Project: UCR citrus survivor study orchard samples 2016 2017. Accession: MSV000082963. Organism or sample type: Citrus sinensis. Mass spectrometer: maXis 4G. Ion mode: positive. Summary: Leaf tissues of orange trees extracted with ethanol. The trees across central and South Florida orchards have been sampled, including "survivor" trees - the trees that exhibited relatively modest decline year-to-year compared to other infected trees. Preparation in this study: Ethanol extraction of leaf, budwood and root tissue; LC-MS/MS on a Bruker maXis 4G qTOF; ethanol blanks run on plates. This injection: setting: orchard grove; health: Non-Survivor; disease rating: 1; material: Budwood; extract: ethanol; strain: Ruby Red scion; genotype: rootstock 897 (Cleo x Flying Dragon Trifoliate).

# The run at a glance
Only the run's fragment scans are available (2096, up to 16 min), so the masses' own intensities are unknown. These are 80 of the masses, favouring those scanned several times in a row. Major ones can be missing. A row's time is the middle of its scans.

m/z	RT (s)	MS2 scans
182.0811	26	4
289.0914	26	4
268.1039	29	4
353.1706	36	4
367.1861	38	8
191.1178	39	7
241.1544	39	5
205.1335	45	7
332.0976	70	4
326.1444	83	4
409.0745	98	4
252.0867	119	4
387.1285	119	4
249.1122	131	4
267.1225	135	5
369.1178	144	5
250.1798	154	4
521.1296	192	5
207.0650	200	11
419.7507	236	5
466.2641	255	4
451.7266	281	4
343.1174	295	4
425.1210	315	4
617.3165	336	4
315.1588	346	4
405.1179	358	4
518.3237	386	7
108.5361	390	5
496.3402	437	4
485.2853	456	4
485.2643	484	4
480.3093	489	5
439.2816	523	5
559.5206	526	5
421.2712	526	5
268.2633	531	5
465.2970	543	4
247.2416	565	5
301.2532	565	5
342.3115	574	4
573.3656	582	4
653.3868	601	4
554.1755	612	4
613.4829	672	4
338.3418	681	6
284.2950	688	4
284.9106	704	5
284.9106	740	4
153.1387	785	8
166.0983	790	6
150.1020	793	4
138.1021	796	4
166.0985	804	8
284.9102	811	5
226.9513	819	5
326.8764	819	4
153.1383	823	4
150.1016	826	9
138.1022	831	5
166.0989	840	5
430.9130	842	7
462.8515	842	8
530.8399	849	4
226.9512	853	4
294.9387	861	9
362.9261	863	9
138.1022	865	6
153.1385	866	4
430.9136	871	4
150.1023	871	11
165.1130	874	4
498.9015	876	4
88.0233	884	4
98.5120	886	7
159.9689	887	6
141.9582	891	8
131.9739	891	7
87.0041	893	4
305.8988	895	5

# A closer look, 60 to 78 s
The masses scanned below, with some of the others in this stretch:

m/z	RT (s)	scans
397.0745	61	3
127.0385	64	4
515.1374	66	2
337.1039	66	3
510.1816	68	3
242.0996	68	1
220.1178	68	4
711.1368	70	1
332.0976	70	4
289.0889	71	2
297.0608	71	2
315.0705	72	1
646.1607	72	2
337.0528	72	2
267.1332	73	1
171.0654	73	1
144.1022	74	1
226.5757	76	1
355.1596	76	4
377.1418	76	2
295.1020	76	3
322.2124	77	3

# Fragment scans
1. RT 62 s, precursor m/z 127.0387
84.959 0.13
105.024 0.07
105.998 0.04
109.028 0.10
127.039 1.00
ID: Tentative composition C6H7O3+. A better scan would help confirm this.

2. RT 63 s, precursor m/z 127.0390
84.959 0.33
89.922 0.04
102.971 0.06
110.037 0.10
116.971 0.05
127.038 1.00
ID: Tentative composition C6H7O3+.

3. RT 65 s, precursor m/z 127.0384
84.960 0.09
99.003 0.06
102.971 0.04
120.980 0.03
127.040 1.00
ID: Likely inorganic or metal-containing ion. Confidence 0.80.

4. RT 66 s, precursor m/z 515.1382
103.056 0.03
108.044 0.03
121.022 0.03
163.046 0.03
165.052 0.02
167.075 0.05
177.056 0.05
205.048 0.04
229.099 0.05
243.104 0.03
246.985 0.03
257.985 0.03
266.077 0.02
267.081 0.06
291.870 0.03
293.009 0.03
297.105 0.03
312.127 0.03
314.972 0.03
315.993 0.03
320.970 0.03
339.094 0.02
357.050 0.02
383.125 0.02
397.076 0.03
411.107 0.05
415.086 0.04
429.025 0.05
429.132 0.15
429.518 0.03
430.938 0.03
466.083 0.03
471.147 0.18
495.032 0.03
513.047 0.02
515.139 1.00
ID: Tentative composition C20H28NaO14+. Another ion of the same compound would help confirm this.

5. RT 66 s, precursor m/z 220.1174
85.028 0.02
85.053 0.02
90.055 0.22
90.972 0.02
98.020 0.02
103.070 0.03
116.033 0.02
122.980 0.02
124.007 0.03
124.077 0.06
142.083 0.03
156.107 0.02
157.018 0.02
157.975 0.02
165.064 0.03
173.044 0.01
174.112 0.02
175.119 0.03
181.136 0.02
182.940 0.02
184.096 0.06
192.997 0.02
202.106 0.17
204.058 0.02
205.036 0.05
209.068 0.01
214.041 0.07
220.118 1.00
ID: Tentatively pantothenic acid, CC(C)(CO)C(O)C(=O)NCCC(=O)O (C9H17NO5, [M+H]+).

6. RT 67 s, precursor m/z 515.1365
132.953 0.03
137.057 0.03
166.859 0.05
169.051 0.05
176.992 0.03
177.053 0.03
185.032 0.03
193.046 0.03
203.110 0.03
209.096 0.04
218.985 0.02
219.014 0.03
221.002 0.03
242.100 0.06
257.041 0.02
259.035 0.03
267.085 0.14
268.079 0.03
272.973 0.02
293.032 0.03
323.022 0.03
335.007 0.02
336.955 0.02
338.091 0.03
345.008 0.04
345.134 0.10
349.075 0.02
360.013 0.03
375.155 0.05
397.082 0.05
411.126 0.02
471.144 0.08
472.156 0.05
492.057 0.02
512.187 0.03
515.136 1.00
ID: Tentative composition C20H28NaO14+. Another ion of the same compound would help confirm this.

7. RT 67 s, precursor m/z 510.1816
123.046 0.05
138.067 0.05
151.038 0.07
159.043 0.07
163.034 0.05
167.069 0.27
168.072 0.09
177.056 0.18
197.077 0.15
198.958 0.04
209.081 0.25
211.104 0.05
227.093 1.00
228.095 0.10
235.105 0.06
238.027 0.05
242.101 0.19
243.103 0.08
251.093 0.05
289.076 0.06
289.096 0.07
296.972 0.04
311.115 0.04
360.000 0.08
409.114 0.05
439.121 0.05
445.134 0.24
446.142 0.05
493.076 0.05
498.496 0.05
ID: Tentative composition C20H32NO14+. Confidence 0.82.
Assigned peaks:
159.043: C10H7O2+
177.056: C13H7N+•
209.081: C11H13O4+
227.093: C14H13NO2+•
242.101: C11H16NO5+
289.076: C8H17O11+
409.114: C19H21O10+
445.134: C19H25O12+

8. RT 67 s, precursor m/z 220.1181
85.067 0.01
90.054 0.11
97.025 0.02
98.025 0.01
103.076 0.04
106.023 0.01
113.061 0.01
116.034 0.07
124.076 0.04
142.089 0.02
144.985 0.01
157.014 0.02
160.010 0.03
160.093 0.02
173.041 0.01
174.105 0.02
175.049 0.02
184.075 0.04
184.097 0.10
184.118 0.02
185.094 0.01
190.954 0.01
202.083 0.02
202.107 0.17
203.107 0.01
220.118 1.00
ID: Likely pantothenic acid, CC(C)(CO)C(O)C(=O)NCCC(=O)O (C9H17NO5, [M+H]+). A better scan would help confirm this. Confidence 0.86.
Possible structures for C9H17NO5 [M+H]+ (probability):
pantothenic acid, CC(C)(CO)C(O)C(=O)NCCC(=O)O (0.86)
other (0.14)
Assigned peaks:
90.054: C3H8NO2+
103.076: C5H11O2+ (piece *C(O)C(C)(C)CO)
116.034: C4H6NO3+ (piece *C(=O)NCCC(=O)O)
124.076: C7H10NO+
184.097: C9H14NO3+
202.107: C9H16NO4+
220.118: precursor

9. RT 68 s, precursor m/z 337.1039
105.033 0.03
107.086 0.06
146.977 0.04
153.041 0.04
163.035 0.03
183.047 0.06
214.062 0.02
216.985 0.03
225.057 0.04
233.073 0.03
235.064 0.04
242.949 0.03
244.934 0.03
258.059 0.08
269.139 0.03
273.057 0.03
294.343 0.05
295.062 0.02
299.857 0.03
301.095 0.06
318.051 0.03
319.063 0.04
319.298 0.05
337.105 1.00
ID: Tentative composition C18H18NaO5+. A better scan would help confirm this.

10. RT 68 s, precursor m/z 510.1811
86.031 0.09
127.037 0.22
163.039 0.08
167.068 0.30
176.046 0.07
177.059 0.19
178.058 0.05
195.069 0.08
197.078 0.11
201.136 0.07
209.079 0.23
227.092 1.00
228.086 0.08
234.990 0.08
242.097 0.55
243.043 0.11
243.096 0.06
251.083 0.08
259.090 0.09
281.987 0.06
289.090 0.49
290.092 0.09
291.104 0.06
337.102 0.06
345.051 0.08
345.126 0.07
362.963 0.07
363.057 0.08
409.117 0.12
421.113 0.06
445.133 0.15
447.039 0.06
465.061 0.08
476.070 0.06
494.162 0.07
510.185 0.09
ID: Tentative composition C20H32NO14+. Confidence 0.83.
Assigned peaks:
163.039: C9H7O3+
227.092: C11H15O5+
228.086: C10H14NO5+
242.097: C18H12N+
363.057: C13H15O12+
421.113: C20H21O10+
445.133: C19H25O12+
510.185: precursor

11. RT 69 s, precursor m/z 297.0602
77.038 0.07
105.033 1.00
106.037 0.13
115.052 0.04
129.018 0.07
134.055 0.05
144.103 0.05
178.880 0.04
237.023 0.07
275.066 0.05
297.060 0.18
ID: Tentative composition C13H13O8+. A better scan would help confirm this. Confidence 0.80.
Assigned peaks:
77.038: C6H5+
105.033: C7H5O+
129.018: C5H5O4+
297.060: precursor

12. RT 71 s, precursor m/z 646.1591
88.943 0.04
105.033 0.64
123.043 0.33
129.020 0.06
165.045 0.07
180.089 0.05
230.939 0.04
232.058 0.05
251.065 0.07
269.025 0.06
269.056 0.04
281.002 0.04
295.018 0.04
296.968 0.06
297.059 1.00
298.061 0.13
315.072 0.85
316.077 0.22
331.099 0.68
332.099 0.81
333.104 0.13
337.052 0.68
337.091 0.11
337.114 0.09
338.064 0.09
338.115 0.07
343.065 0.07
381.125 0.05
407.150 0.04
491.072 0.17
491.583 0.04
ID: Tentative composition C26H32NO18+. A better scan would help confirm this. Confidence 0.78.
Assigned peaks:
105.033: C7H5O+
315.072: C13H15O9+
331.099: C24H13NO+•
337.091: C16H17O8+
343.065: C14H15O10+
407.150: C24H23O6+

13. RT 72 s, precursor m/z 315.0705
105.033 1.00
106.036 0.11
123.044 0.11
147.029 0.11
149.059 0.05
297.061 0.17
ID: Tentatively 2-benzoyloxy-3,4,5-trihydroxyhexanedioic acid, O=C(OC(C(=O)O)C(O)C(O)C(O)C(=O)O)c1ccccc1 (C13H14O9, [M+H]+). Confidence 0.65.
Possible structures for C13H14O9 [M+H]+ (probability):
2-benzoyloxy-3,4,5-trihydroxyhexanedioic acid, O=C(OC(C(=O)O)C(O)C(O)C(O)C(=O)O)c1ccccc1 (0.65)
other (0.35)
Assigned peaks:
105.033: C7H5O+
123.044: C7H7O2+
147.029: C5H7O5+
149.059: C9H9O2+

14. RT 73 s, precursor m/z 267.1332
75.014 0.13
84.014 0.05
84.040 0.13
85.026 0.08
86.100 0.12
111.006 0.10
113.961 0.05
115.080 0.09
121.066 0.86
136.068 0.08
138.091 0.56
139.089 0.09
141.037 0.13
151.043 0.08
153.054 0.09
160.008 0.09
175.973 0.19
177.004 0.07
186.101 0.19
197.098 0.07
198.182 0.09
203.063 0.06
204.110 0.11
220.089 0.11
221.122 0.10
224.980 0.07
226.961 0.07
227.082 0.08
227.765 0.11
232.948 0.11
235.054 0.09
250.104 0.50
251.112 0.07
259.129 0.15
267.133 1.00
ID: Ion formula C13H19N2O4+; adduct and structure open. A better scan would help confirm this.

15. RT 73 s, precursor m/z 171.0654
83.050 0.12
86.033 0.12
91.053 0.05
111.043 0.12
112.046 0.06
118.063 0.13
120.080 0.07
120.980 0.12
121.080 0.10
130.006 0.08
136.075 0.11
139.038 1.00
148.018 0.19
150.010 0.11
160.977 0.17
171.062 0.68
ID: Losses from the precursor: C2H4O2 to 111.043. By mass alone: 136.075 C8H10NO+.

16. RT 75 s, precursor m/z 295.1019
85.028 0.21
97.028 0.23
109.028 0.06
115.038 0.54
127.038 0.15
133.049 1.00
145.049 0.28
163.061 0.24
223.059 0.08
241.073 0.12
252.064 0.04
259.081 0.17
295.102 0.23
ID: Ion formula C11H19O9+; adduct and structure open. Confidence 1.00.
Assigned peaks:
85.028: C4H5O2+
97.028: C5H5O2+
109.028: C6H5O2+
115.038: C5H7O3+
127.038: C6H7O3+
133.049: C5H9O4+
145.049: C6H9O4+
223.059: C11H11O5+
259.081: C11H15O7+
295.102: precursor

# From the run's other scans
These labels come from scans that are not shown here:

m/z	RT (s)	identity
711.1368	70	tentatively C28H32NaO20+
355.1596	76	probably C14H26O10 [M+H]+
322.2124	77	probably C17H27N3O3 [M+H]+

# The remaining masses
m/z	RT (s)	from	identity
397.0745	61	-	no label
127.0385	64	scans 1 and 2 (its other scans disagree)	tentatively C6H7O3+
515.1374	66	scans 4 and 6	tentatively C20H28NaO14+
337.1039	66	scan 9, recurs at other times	tentatively C18H18NaO5+ (perhaps background, or a peak's tail)
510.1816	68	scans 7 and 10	tentatively C20H32NO14+
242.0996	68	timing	probably [M+Na]+ of the molecule that gives 220.1178 (likely pantothenic acid)
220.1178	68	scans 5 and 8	likely pantothenic acid, C9H17NO5 [M+H]+
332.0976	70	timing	probably [M+NH4]+ of the molecule that gives 315.0705 (C13H14O9)
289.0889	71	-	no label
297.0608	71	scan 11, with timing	probably [M+H-H2O]+ of the molecule that gives 315.0705 (C13H14O9)
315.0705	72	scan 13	tentatively 2-benzoyloxy-3,4,5-trihydroxyhexanedioic acid, C13H14O9 [M+H]+
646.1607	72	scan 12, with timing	probably [2M+NH4]+ of the molecule that gives 315.0705 (C13H14O9)
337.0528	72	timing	probably [M+Na]+ of the molecule that gives 315.0705 (C13H14O9)
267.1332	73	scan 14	probably C13H19N2O4+
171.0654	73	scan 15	no label
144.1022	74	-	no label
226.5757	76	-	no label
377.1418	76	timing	probably [M+Na]+ of the molecule that gives 355.1596 (C14H26O10)
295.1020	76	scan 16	C11H19O9+

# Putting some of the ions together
- At 68 s, 2 masses probably come from one molecule, likely pantothenic acid (C9H17NO5): 220.1178 [M+H]+ and 242.0996 [M+Na]+.
- At 72 s, 5 masses probably come from one molecule, tentatively 2-benzoyloxy-3,4,5-trihydroxyhexanedioic acid (C13H14O9): 315.0705 [M+H]+, 337.0528 [M+Na]+, 332.0976 [M+NH4]+, 297.0608 [M+H-H2O]+ and 646.1607 [2M+NH4]+.
- At 76 s, 2 masses probably come from one molecule, C14H26O10: 355.1596 [M+H]+ and 377.1418 [M+Na]+.